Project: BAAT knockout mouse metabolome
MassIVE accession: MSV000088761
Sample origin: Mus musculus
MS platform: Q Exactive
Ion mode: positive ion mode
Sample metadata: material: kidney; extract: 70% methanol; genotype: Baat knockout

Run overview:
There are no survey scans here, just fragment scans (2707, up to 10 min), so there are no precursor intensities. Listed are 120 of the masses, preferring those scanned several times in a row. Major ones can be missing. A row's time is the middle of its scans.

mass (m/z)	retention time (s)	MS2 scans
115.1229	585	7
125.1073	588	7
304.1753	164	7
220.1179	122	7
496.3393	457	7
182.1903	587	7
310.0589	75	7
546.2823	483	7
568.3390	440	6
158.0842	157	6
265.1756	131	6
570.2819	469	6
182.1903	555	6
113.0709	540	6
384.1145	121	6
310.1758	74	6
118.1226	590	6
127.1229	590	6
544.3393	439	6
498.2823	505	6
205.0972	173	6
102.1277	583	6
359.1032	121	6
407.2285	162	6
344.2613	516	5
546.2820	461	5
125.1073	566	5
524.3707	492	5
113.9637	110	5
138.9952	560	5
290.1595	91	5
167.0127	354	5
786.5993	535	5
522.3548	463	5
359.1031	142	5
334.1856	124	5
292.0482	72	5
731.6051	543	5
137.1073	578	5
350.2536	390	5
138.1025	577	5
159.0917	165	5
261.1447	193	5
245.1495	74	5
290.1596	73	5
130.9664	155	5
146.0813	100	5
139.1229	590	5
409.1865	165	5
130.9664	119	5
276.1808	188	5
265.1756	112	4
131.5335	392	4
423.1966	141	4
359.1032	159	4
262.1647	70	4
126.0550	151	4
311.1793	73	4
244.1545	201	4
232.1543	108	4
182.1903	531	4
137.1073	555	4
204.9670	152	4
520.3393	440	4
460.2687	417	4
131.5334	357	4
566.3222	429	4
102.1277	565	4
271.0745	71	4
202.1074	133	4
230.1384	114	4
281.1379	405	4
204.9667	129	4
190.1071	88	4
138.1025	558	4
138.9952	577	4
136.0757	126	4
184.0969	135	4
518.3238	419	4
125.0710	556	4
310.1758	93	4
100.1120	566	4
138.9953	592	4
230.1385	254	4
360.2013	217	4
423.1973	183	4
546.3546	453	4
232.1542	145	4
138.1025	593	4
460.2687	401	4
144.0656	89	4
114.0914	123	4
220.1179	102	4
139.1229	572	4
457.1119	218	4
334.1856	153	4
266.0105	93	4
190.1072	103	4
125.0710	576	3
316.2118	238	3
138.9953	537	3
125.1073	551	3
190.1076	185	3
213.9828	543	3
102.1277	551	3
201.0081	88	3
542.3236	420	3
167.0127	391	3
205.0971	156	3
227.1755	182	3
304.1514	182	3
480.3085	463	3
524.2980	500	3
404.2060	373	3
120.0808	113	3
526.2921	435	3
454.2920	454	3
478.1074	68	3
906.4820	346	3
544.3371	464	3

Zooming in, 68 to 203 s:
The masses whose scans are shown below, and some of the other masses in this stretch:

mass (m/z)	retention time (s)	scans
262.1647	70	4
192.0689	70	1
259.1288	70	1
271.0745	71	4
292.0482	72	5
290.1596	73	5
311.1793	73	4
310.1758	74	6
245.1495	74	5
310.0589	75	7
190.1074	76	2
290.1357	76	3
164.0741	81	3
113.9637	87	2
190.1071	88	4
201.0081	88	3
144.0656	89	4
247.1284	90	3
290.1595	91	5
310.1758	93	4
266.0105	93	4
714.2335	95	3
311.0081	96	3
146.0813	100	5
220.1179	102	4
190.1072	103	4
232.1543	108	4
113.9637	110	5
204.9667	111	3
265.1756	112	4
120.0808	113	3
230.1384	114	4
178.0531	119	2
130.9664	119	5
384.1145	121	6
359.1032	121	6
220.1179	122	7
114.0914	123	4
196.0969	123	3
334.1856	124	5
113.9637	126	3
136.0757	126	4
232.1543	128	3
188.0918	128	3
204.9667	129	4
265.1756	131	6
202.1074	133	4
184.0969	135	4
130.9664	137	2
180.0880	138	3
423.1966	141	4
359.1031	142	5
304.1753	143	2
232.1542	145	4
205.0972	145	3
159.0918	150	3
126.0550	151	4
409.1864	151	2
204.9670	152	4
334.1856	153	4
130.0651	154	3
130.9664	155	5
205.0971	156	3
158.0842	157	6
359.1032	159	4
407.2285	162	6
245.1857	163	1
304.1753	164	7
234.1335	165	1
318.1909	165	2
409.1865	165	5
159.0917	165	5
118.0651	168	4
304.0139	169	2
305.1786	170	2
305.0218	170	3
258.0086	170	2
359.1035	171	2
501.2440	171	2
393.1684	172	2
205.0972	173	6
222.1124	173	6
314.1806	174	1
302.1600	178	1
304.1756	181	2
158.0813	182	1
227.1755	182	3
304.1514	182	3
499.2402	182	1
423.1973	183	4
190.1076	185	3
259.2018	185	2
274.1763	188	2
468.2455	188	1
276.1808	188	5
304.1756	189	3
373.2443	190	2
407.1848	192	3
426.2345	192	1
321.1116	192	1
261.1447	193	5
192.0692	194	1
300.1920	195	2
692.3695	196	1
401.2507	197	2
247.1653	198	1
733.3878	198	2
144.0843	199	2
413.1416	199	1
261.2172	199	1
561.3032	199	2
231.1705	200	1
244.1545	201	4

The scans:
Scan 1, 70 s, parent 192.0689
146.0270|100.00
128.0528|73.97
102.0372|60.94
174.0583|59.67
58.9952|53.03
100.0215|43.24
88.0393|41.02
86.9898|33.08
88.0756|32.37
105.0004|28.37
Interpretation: Likely formula C7H13NO3S ([M+H]+, ion C7H14NO3S+). (p = 0.93).
Possible structures for C7H13NO3S [M+H]+ (probability):
  2-(2-hydroxypropyl)-1,3-thiazolidine-4-carboxylic acid, CC(O)CC1NC(C(=O)O)CS1, p=0.17
  CC(CO)C1NC(C(=O)O)CS1 (in silico), p=0.04
  none of these, p=0.79
Peaks:
  58.9952: C2H3S+
  86.9898: C3H3OS+
  88.0393: C3H6NO2+
  88.0756: C4H10NO+
  100.0215: C4H6NS+ (C3H8O3 lost)
  102.0372: C4H8NS+ (C3H6O3 lost)
  105.0004: C3H5O2S+ (C4H9NO lost)
  128.0528: C6H10NS+ (CH2O2 + H2O lost)
  146.0270: C5H8NO2S+ (C2H6O lost)
  174.0583: C7H12NO2S+ (H2O lost)

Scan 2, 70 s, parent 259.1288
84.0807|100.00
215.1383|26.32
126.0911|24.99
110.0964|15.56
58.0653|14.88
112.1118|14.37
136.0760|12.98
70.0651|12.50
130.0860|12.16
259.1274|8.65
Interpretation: Likely formula C11H18N2O5 ([M+H]+, ion C11H19N2O5+). (p = 0.93).
Peaks:
  58.0653: C3H8N+
  70.0651: C4H8N+
  84.0807: C5H10N+
  110.0964: C7H12N+
  112.1118: C7H14N+
  126.0911: C7H12NO+
  130.0860: C6H12NO2+
  136.0760: C8H10NO+
  215.1383: C10H19N2O3+ (CO2 lost)
  259.1274: C11H19N2O5+ precursor

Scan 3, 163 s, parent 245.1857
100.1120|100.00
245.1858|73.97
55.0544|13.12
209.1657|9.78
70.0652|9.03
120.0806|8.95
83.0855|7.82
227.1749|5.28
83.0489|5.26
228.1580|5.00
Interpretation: Likely formula C12H24N2O3 ([M+H]+, ion C12H25N2O3+). (p = 0.83).
Possible structures for C12H24N2O3 [M+H]+ (probability):
  6-(6-aminohexylamino)-6-oxohexanoic acid, NCCCCCCNC(=O)CCCCC(=O)O (in silico), p=0.20
  none of these, p=0.80
Peaks:
  55.0544: C4H7+
  70.0652: C4H8N+
  83.0489: C5H7O+
  83.0855: C6H11+
  100.1120: C6H14N+
  120.0806: C8H10N+
  227.1749: C12H23N2O2+ (H2O lost)
  245.1858: C12H25N2O3+ precursor

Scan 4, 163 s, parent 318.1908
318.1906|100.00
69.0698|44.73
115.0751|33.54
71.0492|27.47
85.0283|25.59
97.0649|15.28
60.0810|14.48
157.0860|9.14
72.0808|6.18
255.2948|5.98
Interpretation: Level 3: CAR 8:1;O2 | C15H27NO6 | [M+H]+.
Peaks:
  60.0810: C3H10N+
  69.0698: C5H9+
  71.0492: C4H7O+
  72.0808: C4H10N+
  85.0283: C4H5O2+
  97.0649: C6H9O+
  115.0751: C6H11O2+
  157.0860: C8H13O3+
  318.1906: C15H28NO6+ precursor

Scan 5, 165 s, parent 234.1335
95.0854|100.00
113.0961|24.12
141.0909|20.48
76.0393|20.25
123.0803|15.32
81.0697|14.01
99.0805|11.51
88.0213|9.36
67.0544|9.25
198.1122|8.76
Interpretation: Likely formula C10H19NO5 ([M+H]+, ion C10H20NO5+). (p = 0.98).
Possible structures for C10H19NO5 [M+H]+ (probability):
  O=C(O)CNC(=O)CC(O)CCCCCO (in silico), p=0.10
  CC(O)CCCC(O)CC(=O)NCC(=O)O (in silico), p=0.04
  none of these, p=0.86
Peaks:
  67.0544: C5H7+
  76.0393: C2H6NO2+
  81.0697: C6H9+
  95.0854: C7H11+
  99.0805: C6H11O+
  113.0961: C7H13O+
  123.0803: C8H11O+
  141.0909: C8H13O2+ (C2H7NO3 lost)
  198.1122: C10H16NO3+ (2 H2O lost)

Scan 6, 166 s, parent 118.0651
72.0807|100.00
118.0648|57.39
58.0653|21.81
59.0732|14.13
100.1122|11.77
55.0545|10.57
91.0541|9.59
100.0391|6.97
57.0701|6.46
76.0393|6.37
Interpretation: Ion formula C8H8N+; adduct and structure open.

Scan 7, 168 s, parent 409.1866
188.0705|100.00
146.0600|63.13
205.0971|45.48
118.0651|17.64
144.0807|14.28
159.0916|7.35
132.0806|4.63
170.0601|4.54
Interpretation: Ion formula C22H25N4O4+; adduct and structure open. (p = 1.00).
Peaks:
  118.0651: C8H8N+
  132.0806: C9H10N+
  144.0807: C10H10N+
  146.0600: C9H8NO+
  159.0916: C10H11N2+
  170.0601: C11H8NO+
  188.0705: C11H10NO2+
  205.0971: C11H13N2O2+

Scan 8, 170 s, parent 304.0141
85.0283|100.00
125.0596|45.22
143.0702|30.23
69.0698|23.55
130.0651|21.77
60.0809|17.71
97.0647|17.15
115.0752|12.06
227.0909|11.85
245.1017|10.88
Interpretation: Small ions: 125.0596 C7H9O2+, 97.0647 C6H9O+, 85.0283 C4H5O2+, 69.0698 C5H9+, 60.0809 C3H10N+. Often a marker: 85.0283 (the acylcarnitine marker); isomers are possible. Formula: undetermined. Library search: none.

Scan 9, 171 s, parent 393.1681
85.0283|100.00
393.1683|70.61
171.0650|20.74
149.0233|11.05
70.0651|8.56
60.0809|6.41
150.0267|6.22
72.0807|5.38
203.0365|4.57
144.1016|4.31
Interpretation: Small ions: 85.0283 C4H5O2+, 72.0807 C4H10N+, 70.0651 C4H8N+, 60.0809 C3H10N+. Often a marker: 85.0283 (the acylcarnitine marker); isomers are possible. Ranked ion formulas (unconfirmed): C16H29N2O7S+, score 0.34. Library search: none.

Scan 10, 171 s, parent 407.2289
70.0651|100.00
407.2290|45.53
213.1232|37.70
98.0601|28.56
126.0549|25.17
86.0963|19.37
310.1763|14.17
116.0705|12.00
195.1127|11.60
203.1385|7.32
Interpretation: Likely formula C20H30N4O5 ([M+H]+, ion C20H31N4O5+). (p = 0.98).
Possible structures for C20H30N4O5 [M+H]+ (probability):
  O=C(O)C1CCCN1C(=O)C1CCCN1C(=O)C1CCCN1C(=O)C1CCCN1 (in silico), p=0.22
  O=C(OC(=O)C1CCCN1C(=O)C1CCCN1)C1CCCN1C(=O)C1CCCN1, p=0.03
  none of these, p=0.75
Peaks:
  70.0651: C4H8N+
  86.0963: C5H12N+
  98.0601: C5H8NO+
  116.0705: C5H10NO2+
  126.0549: C6H8NO2+
  195.1127: C10H15N2O2+
  203.1385: C9H19N2O3+
  213.1232: C10H17N2O3+
  310.1763: C15H24N3O4+ (C5H7NO lost)
  407.2290: C20H31N4O5+ precursor

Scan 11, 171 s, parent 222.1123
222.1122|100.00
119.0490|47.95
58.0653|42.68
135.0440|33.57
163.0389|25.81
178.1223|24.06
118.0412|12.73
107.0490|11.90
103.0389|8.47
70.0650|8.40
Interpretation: Ion formula C12H16NO3+; adduct and structure open. (p = 1.00).
Peaks:
  58.0653: C3H8N+
  70.0650: C4H8N+
  103.0389: C4H7O3+
  107.0490: C7H7O+
  118.0412: C8H6O+•
  119.0490: C8H7O+
  135.0440: C8H7O2+ (C4H9NO lost)
  163.0389: C9H7O3+ (C3H9N lost)
  178.1223: C11H16NO+ (CO2 lost)
  222.1122: C12H16NO3+ precursor

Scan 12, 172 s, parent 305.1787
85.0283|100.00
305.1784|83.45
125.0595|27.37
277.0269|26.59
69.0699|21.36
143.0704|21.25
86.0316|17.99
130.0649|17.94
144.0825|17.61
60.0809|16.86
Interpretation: Likely formula C15H21N5O2 ([M+H]+, ion C15H22N5O2+). The selected precursor is its M+1 isotope peak. (p = 0.84)

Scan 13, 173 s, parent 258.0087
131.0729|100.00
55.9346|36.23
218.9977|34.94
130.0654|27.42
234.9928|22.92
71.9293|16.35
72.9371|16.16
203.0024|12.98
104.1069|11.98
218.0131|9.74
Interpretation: Reads as iron adduct ion (FeC11H10N2O2+). (p = 0.83)

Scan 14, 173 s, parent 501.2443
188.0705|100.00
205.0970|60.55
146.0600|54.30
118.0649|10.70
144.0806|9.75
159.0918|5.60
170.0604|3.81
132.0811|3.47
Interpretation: Small ions: 159.0918 C10H11N2+, 144.0806 C10H10N+, 118.0649 C8H8N+. Ranked ion formulas (unconfirmed): C23H37N2O10+, score 0.43; C24H41N2O5S2+, score 0.13. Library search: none.

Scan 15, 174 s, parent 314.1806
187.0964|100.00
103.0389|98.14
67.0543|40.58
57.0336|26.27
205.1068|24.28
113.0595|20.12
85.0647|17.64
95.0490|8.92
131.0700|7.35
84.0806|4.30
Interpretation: Ranked ion formulas (unconfirmed): C12H28NO8+, score 0.75. Top candidate: [M+NH4]+ of C12H24O8. Under C12H28NO8+: fragment formulas: 205.1068 C9H17O5+, 187.0964 C9H15O4+, 131.0700 C6H11O3+, 113.0595 C6H9O2+, 103.0389 C4H7O3+, 95.0490 C6H7O+, 85.0647 C5H9O+, 67.0543 C5H7+, 57.0336 C3H5O+. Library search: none.

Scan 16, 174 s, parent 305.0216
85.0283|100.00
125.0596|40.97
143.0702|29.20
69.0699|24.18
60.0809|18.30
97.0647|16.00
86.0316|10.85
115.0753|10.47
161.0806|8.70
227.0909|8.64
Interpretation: Small ions: 97.0647 C6H9O+, 85.0283 C4H5O2+, 69.0699 C5H9+, 60.0809 C3H10N+. Often a marker: 85.0283 (the acylcarnitine marker); isomers are possible. Formula: undetermined. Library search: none.

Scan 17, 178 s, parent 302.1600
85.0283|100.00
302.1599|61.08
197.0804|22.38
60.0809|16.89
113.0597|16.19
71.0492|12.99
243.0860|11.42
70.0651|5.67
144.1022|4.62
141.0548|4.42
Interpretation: acylcarnitine; CAR 7:2;O2; C14H23NO6; [M+H]+.
Peaks:
  60.0809: C3H10N+
  70.0651: C4H8N+
  71.0492: C4H7O+
  85.0283: C4H5O2+
  113.0597: C6H9O2+
  141.0548: C7H9O3+
  144.1022: C7H14NO2+
  197.0804: C10H13O4+
  243.0860: C11H15O6+ (C3H9N lost)
  302.1599: C14H24NO6+ precursor

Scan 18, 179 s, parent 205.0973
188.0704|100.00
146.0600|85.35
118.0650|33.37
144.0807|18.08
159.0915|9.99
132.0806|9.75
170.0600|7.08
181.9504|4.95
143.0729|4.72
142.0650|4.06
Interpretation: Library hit: Tryptophan; C11H12N2O2; [M+H]+; NC(Cc1c[nH]c2ccccc12)C(=O)O.
Peaks:
  118.0650: C8H8N+ from *c1c[nH]c2ccccc12
  132.0806: C9H10N+ from *Cc1c[nH]c2ccccc12
  142.0650: C10H8N+ (CH5NO2 lost)
  144.0807: C10H10N+ (CH3NO2 lost)
  146.0600: C9H8NO+ (C2H5NO lost)
  159.0915: C10H11N2+ tryptophan immonium
  170.0600: C11H8NO+ (H2O + NH3 lost)
  188.0704: C11H10NO2+ (NH3 lost)

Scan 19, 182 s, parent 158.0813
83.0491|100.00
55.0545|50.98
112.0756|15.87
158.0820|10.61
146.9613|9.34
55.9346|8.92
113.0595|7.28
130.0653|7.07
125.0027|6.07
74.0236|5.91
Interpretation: Likely formula C7H11NO3 ([M+H]+, ion C7H12NO3+). (p = 0.75).
Possible structures for C7H11NO3 [M+H]+ (probability):
  CC(C)=CC(=O)NCC(=O)O, p=0.06
  Tiglylglycine, CC=C(C)C(=O)NCC(=O)O, p=0.04
  none of these, p=0.90
Peaks:
  55.0545: C4H7+
  74.0236: C2H4NO2+ (C5H8O lost)
  83.0491: C5H7O+ (C2H5NO2 lost)
  112.0756: C6H10NO+ (CH2O2 lost)
  113.0595: C6H9O2+ (CH3NO lost)
  158.0820: C7H12NO3+ precursor

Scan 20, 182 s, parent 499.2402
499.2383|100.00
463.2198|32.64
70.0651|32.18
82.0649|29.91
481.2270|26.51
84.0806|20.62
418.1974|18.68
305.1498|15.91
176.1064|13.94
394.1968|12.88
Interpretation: Neutral losses: 2 H2O to 463.2198. Small ions: 84.0806 C5H10N+, 82.0649 C5H8N+, 70.0651 C4H8N+. Often a marker: 84.0806 (lysine or pipecolate immonium), 70.0651 (proline immonium); isomers are possible. Ranked ion formulas (unconfirmed): C22H35N4O9+, score 0.10. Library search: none.

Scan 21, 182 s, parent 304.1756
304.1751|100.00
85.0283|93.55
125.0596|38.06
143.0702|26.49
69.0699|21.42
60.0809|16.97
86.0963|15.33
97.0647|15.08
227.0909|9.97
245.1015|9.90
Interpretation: Level 3: CAR 7:1;O2 | C14H25NO6 | [M+H]+.
Peaks:
  60.0809: C3H10N+
  69.0699: C5H9+
  85.0283: C4H5O2+
  86.0963: C5H12N+
  97.0647: C6H9O+
  125.0596: C7H9O2+
  143.0702: C7H11O3+
  227.0909: C11H15O5+
  245.1015: C11H17O6+ (C3H9N lost)
  304.1751: C14H26NO6+ precursor

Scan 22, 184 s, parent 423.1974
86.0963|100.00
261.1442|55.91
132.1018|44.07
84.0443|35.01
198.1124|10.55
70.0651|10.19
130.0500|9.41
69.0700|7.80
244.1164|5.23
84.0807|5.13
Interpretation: Likely formula C17H30N2O10 ([M+H]+, ion C17H31N2O10+). (p = 0.97). Class: Carboxylic acids and derivatives.
Peaks:
  69.0700: C5H9+
  70.0651: C4H8N+
  84.0443: C4H6NO+
  84.0807: C5H10N+
  86.0963: C5H12N+
  130.0500: C5H8NO3+
  132.1018: C6H14NO2+
  198.1124: C10H16NO3+
  261.1442: C11H21N2O5+

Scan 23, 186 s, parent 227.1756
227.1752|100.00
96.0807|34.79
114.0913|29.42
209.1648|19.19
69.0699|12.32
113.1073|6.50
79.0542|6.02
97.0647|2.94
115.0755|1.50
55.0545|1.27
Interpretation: Ion formula C12H23N2O2+; adduct and structure open. (p = 0.99).
Peaks:
  69.0699: C5H9+
  79.0542: C6H7+
  96.0807: C6H10N+
  97.0647: C6H9O+
  113.1073: C6H13N2+
  114.0913: C6H12NO+
  115.0755: C6H11O2+
  209.1648: C12H21N2O+ (H2O lost)
  227.1752: C12H23N2O2+ precursor

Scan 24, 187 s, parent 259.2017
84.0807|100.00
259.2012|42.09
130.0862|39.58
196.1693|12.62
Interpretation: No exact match. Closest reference: Lys-C8:0, CCCCCCCC(=O)NC(CCCCN)C(=O)O ([M+H]+ 273.2173), shifted by -14.0157 (-CH2). That gives C13H26N2O3 ([M+H]+). Reads as one CH2 fewer (demethylated form or lower homolog). The formula is firmer than the structure.
Peaks:
  84.0807: C5H10N+
  130.0862: C6H12NO2+
  196.1693: C12H22NO+ (CH5NO2 lost)
  259.2012: C13H27N2O3+ precursor

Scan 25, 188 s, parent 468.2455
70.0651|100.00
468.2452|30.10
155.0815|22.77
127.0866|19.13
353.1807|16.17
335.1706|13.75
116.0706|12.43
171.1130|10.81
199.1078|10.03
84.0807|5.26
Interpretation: Likely formula C21H33N5O7 ([M+H]+, ion C21H34N5O7+). (p = 0.98). Class: Polypeptides.
Possible structures for C21H33N5O7 [M+H]+ (probability):
  CC(O)C(NC(=O)C1CCCN1C(=O)CNC(=O)C1CCCN1)C(=O)N1CCCC1C(=O)O (in silico), p=0.19
  none of these, p=0.81
Peaks:
  70.0651: C4H8N+
  84.0807: C5H10N+
  116.0706: C5H10NO2+
  127.0866: C6H11N2O+
  155.0815: C7H11N2O2+
  171.1130: C8H15N2O2+
  199.1078: C9H15N2O3+
  335.1706: C16H23N4O4+
  353.1807: C16H25N4O5+
  468.2452: C21H34N5O7+ precursor

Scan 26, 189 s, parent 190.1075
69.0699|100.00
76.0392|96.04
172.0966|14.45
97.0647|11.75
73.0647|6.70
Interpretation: Ion formula C8H16NO4+; adduct and structure open. (p = 1.00).
Peaks:
  69.0699: C5H9+
  73.0647: C4H9O+
  76.0392: C2H6NO2+
  97.0647: C6H9O+ (C2H7NO3 lost)
  172.0966: C8H14NO3+ (H2O lost)

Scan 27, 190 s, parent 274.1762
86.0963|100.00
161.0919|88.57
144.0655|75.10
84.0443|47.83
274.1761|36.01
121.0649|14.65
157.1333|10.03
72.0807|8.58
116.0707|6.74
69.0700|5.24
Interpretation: Likely formula C12H23N3O4 ([M+H]+, ion C12H24N3O4+). (p = 0.98).
Possible structures for C12H23N3O4 [M+H]+ (probability):
  COC(=O)C(CCC(N)=O)NC(=O)C(N)CC(C)C (in silico), p=0.13
  CCC(C)C(N)C(=O)NC(CCC(N)=O)C(=O)OC (in silico), p=0.05
  none of these, p=0.82
Peaks:
  69.0700: C5H9+
  72.0807: C4H10N+
  84.0443: C4H6NO+
  86.0963: C5H12N+
  116.0707: C5H10NO2+
  121.0649: C8H9O+
  144.0655: C6H10NO3+
  157.1333: C8H17N2O+
  161.0919: C6H13N2O3+
  274.1761: C12H24N3O4+ precursor

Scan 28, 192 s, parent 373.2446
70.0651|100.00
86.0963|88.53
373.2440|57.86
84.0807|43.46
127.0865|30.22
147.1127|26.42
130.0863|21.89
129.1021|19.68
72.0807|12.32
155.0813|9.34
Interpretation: Likely formula C17H32N4O5 ([M+H]+, ion C17H33N4O5+). (p = 0.94).
Peaks:
  70.0651: C4H8N+
  72.0807: C4H10N+
  84.0807: C5H10N+
  86.0963: C5H12N+
  127.0865: C6H11N2O+
  129.1021: C6H13N2O+
  130.0863: C6H12NO2+
  147.1127: C6H15N2O2+
  155.0813: C7H11N2O2+
  373.2440: C17H33N4O5+ precursor

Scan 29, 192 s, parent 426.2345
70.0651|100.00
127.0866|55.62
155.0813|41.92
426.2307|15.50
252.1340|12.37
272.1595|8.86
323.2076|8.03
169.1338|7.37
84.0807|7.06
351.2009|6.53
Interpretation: Likely formula C19H31N5O6 ([M+H]+, ion C19H32N5O6+). (p = 0.97). Class: Polypeptides.
Possible structures for C19H31N5O6 [M+H]+ (probability):
  CC(C)C(NC(=O)C1CCCN1C(=O)C1CCCN1C(=O)CN)C(=O)NCC(=O)O (in silico), p=0.17
  CC(C)C(NC(=O)C1CCCN1C(=O)CNC(=O)C1CCCN1C(=O)CN)C(=O)O (in silico), p=0.07
  none of these, p=0.76
Peaks:
  70.0651: C4H8N+
  84.0807: C5H10N+
  127.0866: C6H11N2O+
  155.0813: C7H11N2O2+
  169.1338: C9H17N2O+
  252.1340: C12H18N3O3+
  272.1595: C12H22N3O4+
  323.2076: C16H27N4O3+
  426.2307: C19H32N5O6+ precursor

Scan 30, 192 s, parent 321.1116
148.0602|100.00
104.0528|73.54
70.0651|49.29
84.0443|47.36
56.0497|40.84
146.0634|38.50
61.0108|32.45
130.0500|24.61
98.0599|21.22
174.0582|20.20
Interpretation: Likely formula C12H20N2O6S ([M+H]+, ion C12H21N2O6S+). (p = 0.99). Class: Carboxylic acids and derivatives.
Possible structures for C12H20N2O6S [M+H]+ (probability):
  CSCCC(NC(C)=O)C(=O)NC(CCC(=O)O)C(=O)O (in silico), p=0.23
  none of these, p=0.77
Peaks:
  56.0497: C3H6N+
  61.0108: C2H5S+
  70.0651: C4H8N+
  84.0443: C4H6NO+
  98.0599: C5H8NO+
  104.0528: C4H10NS+
  130.0500: C5H8NO3+
  146.0634: C6H12NOS+
  148.0602: C5H10NO4+
  174.0582: C7H12NO2S+

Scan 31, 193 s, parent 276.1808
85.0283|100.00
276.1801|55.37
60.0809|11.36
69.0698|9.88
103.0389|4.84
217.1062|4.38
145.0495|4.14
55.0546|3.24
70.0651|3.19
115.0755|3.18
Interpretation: CAR 6:0;O, C13H25NO5, [M+H]+; acylcarnitine by its class-specific fragments.
Peaks:
  60.0809: C3H10N+
  69.0698: C5H9+
  85.0283: C4H5O2+
  103.0389: C4H7O3+
  145.0495: C6H9O4+
  217.1062: C10H17O5+ (C3H9N lost)
  276.1801: C13H26NO5+ precursor

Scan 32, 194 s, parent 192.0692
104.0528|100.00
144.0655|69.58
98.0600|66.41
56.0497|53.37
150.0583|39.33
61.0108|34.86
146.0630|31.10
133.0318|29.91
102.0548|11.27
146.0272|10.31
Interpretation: [M+H]+, C7H13NO3S, CSCCC(NC(C)=O)C(=O)O, N-acetyl-dl-methionine [level 2] Could also be CCCC(=O)NC(CS)C(=O)O.
Peaks:
  56.0497: C3H6N+
  61.0108: C2H5S+
  98.0600: C5H8NO+ (C2H6O2S lost)
  102.0548: C4H8NO2+ (C3H6OS lost)
  104.0528: C4H10NS+ (C3H4O3 lost)
  133.0318: C5H9O2S+ (C2H5NO lost)
  144.0655: C6H10NO3+ (CH4S lost)
  146.0630: C6H12NOS+ (CH2O2 lost)
  150.0583: C5H12NO2S+ (C2H2O lost)

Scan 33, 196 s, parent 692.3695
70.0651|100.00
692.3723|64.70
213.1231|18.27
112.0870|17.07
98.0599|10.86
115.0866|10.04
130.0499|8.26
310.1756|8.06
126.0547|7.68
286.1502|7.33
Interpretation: Likely formula C31H49N9O9 ([M+H]+, ion C31H50N9O9+). (p = 0.93).
Peaks:
  70.0651: C4H8N+
  98.0599: C5H8NO+
  112.0870: C5H10N3+
  115.0866: C5H11N2O+
  126.0547: C6H8NO2+
  130.0499: C5H8NO3+
  213.1231: C10H17N2O3+
  310.1756: C15H24N3O4+
  692.3723: C31H50N9O9+ precursor

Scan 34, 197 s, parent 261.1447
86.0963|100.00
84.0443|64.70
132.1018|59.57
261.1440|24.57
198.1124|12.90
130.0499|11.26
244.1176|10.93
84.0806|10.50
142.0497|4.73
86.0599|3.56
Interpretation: gamma-Glutamylleucine, C11H20N2O5, [M+H]+, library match (level 2). SMILES CC(C)CC(NC(=O)CCC(N)C(=O)O)C(=O)O Stereochemistry is not determined.
Peaks:
  84.0443: C4H6NO+
  86.0599: C4H8NO+
  86.0963: C5H12N+
  130.0499: C5H8NO3+
  132.1018: C6H14NO2+
  142.0497: C6H8NO3+
  198.1124: C10H16NO3+ (CH5NO2 lost)
  244.1176: C11H18NO5+ (NH3 lost)
  261.1440: C11H21N2O5+ precursor

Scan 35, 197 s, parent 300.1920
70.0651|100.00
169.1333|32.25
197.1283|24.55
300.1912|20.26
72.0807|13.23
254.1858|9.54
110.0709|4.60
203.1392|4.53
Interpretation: Likely formula C14H25N3O4 ([M+H]+, ion C14H26N3O4+). (p = 0.96).
Peaks:
  70.0651: C4H8N+
  72.0807: C4H10N+
  110.0709: C5H8N3+
  169.1333: C9H17N2O+
  197.1283: C10H17N2O2+
  203.1392: C9H19N2O3+ (C5H7NO lost)
  254.1858: C13H24N3O2+ (CH2O2 lost)
  300.1912: C14H26N3O4+ precursor

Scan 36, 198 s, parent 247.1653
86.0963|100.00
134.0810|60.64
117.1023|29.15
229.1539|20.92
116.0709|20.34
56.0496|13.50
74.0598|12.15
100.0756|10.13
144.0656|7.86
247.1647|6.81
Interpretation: Likely formula C11H22N2O4 ([M+H]+, ion C11H23N2O4+). (p = 0.98).
Possible structures for C11H22N2O4 [M+H]+ (probability):
  CCC(C)C(N)C(=O)NC(C(=O)OC)C(C)O (in silico), p=0.10
  none of these, p=0.90
Peaks:
  56.0496: C3H6N+
  74.0598: C3H8NO+
  86.0963: C5H12N+
  100.0756: C5H10NO+
  116.0709: C5H10NO2+
  117.1023: C5H13N2O+
  134.0810: C5H12NO3+
  144.0656: C6H10NO3+
  229.1539: C11H21N2O3+ (H2O lost)
  247.1647: C11H23N2O4+ precursor

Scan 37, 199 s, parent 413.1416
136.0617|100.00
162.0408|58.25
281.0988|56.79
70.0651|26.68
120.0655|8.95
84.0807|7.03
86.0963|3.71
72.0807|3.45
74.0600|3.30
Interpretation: C15H20N6O8, [M+H]+: N6-Threonylcarbamoyladenosine or an isomer (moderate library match). n1cn(C2OC(CO)C(O)C2O)c2ncnc(NC(=O)NC(C(=O)O)C(C)O)c12.
Peaks:
  74.0600: C3H8NO+
  120.0655: C4H10NO3+
  136.0617: C5H6N5+
  162.0408: C6H4N5O+
  281.0988: C10H13N6O4+

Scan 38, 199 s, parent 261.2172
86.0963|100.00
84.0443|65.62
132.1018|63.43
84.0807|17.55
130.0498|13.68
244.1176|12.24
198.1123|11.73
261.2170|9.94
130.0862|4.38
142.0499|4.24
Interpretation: Ion formula C13H29N2O3+; adduct and structure open. (p = 0.93). Class: Carboxylic acids and derivatives.
Peaks:
  84.0443: C4H6NO+
  84.0807: C5H10N+
  86.0963: C5H12N+
  130.0498: C5H8NO3+
  130.0862: C6H12NO2+
  132.1018: C6H14NO2+
  261.2170: C13H29N2O3+ precursor

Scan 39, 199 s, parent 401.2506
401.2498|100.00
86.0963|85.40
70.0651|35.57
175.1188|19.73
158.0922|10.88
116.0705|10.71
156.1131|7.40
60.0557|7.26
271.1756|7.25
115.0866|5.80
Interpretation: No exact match. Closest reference: Pyroglutamylisoleucylarginine, CCC(C)C(NC(=O)C1CCC(=O)N1)C(=O)NC(CCCN=C(N)N)C(=O)O ([M+H]+ 399.2350), shifted by +2.0157 (+H2). Formula C17H32N6O5, [M+H]+. The formula is firmer than the structure.
Peaks:
  70.0651: C4H8N+
  86.0963: C5H12N+
  115.0866: C5H11N2O+
  116.0705: C5H10NO2+
  156.1131: C7H14N3O+
  158.0922: C6H12N3O2+
  175.1188: C6H15N4O2+
  271.1756: C12H23N4O3+
  401.2498: C17H33N6O5+ precursor

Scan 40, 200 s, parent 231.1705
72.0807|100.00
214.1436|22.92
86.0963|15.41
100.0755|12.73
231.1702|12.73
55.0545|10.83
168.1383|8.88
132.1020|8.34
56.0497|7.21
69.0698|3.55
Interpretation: Likely formula C11H22N2O3 ([M+H]+, ion C11H23N2O3+). (p = 1.00).
Possible structures for C11H22N2O3 [M+H]+ (probability):
  Valylleucine, CC(C)CC(NC(=O)C(N)C(C)C)C(=O)O, p=0.15
  ValylIsoleucine, CCC(C)C(NC(=O)C(N)C(C)C)C(=O)O, p=0.09
  none of these, p=0.76
Peaks:
  55.0545: C4H7+
  56.0497: C3H6N+
  72.0807: C4H10N+
  86.0963: C5H12N+
  100.0755: C5H10NO+
  132.1020: C6H14NO2+ (C5H9NO lost)
  168.1383: C10H18NO+ (CH5NO2 lost)
  214.1436: C11H20NO3+ (NH3 lost)
  231.1702: C11H23N2O3+ precursor

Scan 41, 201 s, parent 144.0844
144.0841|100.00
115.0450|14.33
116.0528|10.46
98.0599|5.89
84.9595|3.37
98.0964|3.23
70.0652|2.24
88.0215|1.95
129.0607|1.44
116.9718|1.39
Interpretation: Ion formula C7H14NS+; adduct and structure open. (p = 0.96).
Possible structures (probability):
  2-sec-Butyl-4,5-dihydrothiazole, CCC(C)C1=NCCS1 as [M+H]+, p=0.26
  3,3-diethyl-2H-1,3-thiazol-3-ium, CC[N+]1(CC)C=CSC1 as [M]+, p=0.07
  3-ethyl-4,5-dimethyl-2H-1,3-thiazole, CCN1CSC(C)=C1C as [M+H]+, p=0.07
  CCC1=[N+](CC)CCS1 as [M]+ (in silico), p=0.05
  none of these, p=0.55
Peaks:
  70.0652: C4H8N+ (C3H6S lost)
  88.0215: C3H6NS+ (C4H8 lost)
  98.0964: C6H12N+ (CH2S lost)
  116.0528: C5H10NS+ (C2H4 lost)
  144.0841: C7H14NS+ precursor

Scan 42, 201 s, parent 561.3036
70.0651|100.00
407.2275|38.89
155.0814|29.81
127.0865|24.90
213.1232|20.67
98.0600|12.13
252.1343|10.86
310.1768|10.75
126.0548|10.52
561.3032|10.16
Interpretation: Likely formula C27H40N6O7 ([M+H]+, ion C27H41N6O7+). (p = 0.98). Class: Polypeptides.
Possible structures for C27H40N6O7 [M+H]+ (probability):
  NCC(=O)N1CCCC1C(=O)N1CCCC1C(=O)N1CCCC1C(=O)N1CCCC1C(=O)N1CCCC1C(=O)O, p=0.47
  O=C(NCC(=O)N1CCCC1C(=O)N1CCCC1C(=O)N1CCCC1C(=O)N1CCCC1C(=O)O)C1CCCN1 (in silico), p=0.03
  none of these, p=0.50
Peaks:
  70.0651: C4H8N+
  98.0600: C5H8NO+
  126.0548: C6H8NO2+
  127.0865: C6H11N2O+
  155.0814: C7H11N2O2+
  213.1232: C10H17N2O3+
  252.1343: C12H18N3O3+
  310.1768: C15H24N3O4+
  407.2275: C20H31N4O5+
  561.3032: C27H41N6O7+ precursor

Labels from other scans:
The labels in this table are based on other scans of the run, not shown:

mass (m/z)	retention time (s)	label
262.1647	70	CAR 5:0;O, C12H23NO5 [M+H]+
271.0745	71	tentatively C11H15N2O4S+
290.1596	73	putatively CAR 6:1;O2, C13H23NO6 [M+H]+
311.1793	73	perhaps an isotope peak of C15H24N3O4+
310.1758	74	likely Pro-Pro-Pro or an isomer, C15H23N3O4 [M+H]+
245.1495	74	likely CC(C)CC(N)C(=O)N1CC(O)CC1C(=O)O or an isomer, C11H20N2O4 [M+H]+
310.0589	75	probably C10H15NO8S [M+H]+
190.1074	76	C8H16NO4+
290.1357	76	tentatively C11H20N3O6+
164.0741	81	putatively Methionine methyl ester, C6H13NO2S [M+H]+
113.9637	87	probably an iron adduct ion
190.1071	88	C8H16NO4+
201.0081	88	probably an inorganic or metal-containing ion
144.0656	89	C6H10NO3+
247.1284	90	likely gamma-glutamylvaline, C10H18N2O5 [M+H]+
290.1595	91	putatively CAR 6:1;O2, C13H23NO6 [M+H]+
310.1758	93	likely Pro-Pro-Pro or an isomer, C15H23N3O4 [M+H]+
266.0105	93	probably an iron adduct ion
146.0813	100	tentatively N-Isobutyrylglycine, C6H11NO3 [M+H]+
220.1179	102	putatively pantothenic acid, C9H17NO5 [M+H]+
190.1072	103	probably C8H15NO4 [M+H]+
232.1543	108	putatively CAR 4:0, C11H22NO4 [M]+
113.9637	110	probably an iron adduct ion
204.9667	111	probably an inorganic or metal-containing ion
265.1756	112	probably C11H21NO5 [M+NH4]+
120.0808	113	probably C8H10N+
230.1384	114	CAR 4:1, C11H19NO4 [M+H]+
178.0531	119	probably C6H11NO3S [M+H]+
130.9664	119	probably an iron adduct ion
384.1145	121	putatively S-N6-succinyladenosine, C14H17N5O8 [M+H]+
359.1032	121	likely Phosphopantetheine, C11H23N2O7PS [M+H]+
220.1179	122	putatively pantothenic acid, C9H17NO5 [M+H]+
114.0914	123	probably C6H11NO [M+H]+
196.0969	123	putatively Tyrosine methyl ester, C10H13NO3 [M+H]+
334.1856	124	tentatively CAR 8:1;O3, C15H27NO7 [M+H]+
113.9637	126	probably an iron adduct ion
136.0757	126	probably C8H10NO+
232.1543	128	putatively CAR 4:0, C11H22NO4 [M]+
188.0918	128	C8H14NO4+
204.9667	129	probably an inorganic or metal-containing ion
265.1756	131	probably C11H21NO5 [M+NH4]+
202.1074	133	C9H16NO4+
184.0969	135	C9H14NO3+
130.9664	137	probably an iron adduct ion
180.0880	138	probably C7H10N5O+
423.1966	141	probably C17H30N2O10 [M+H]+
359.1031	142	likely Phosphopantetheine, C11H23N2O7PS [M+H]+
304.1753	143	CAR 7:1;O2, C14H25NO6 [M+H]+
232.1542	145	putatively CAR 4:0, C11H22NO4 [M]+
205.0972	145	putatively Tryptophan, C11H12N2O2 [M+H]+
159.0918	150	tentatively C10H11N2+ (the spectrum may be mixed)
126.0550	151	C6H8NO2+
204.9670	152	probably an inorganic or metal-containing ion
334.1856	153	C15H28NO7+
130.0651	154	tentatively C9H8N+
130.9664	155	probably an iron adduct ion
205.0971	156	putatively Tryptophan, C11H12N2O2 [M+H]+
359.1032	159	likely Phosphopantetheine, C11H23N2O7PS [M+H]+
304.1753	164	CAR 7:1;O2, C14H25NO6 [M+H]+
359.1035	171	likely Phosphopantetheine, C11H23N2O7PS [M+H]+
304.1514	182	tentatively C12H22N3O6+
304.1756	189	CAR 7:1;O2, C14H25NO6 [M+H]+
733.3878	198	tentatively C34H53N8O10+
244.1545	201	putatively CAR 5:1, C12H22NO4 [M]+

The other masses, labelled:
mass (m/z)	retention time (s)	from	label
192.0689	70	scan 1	probably C7H13NO3S [M+H]+
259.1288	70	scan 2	probably C11H18N2O5 [M+H]+
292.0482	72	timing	probably [M+H-H2O]+ of the molecule that gives 310.0589 (C10H15NO8S)
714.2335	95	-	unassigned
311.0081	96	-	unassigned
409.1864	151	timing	probably [2M+H]+ of the molecule that gives 205.0971 (putatively Tryptophan)
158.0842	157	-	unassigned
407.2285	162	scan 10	probably C20H30N4O5 [M+H]+
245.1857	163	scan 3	probably C12H24N2O3 [M+H]+
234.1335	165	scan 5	probably C10H19NO5 [M+H]+
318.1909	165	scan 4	CAR 8:1;O2, C15H27NO6 [M+H]+
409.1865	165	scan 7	C22H25N4O4+
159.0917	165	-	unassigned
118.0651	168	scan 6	probably C8H8N+
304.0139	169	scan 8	unassigned
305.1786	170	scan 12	perhaps an isotope peak of C15H22N5O2+
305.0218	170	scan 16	unassigned
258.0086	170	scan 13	probably an iron adduct ion
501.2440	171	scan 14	unassigned
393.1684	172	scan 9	unassigned
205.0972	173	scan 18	putatively Tryptophan, C11H12N2O2 [M+H]+
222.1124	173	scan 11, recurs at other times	C12H16NO3+ (perhaps background, or a peak's tail)
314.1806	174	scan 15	unassigned
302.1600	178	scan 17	CAR 7:2;O2, C14H23NO6 [M+H]+
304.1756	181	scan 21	CAR 7:1;O2, C14H25NO6 [M+H]+
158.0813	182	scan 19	probably C7H11NO3 [M+H]+
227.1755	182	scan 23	C12H23N2O2+
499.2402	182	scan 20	unassigned
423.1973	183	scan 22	probably C17H30N2O10 [M+H]+
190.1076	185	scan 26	C8H16NO4+
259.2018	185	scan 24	probably C13H26N2O3 [M+H]+
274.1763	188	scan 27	probably C12H23N3O4 [M+H]+
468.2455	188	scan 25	probably C21H33N5O7 [M+H]+
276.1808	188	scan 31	CAR 6:0;O, C13H25NO5 [M+H]+
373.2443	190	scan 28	probably C17H32N4O5 [M+H]+
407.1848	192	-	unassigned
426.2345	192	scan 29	probably C19H31N5O6 [M+H]+
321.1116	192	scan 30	probably C12H20N2O6S [M+H]+
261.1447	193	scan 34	putatively gamma-Glutamylleucine or an isomer, C11H20N2O5 [M+H]+
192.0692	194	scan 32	putatively N-acetyl-dl-methionine or an isomer, C7H13NO3S [M+H]+
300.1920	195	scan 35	probably C14H25N3O4 [M+H]+
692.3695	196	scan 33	probably C31H49N9O9 [M+H]+
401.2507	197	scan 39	probably C17H32N6O5 [M+H]+
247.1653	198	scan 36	probably C11H22N2O4 [M+H]+
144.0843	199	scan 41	C7H14NS+
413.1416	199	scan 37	tentatively N6-Threonylcarbamoyladenosine or an isomer, C15H20N6O8 [M+H]+
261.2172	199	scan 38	C13H29N2O3+
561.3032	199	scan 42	probably C27H40N6O7 [M+H]+
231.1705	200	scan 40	probably C11H22N2O3 [M+H]+

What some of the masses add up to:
- At 75 s, 2 masses probably come from one molecule, C10H15NO8S: 310.0589 [M+H]+ and 292.0482 [M+H-H2O]+.
- At 156 s, 2 masses probably come from one molecule, putatively Tryptophan (C11H12N2O2): 205.0971 [M+H]+ and 409.1864 [2M+H]+.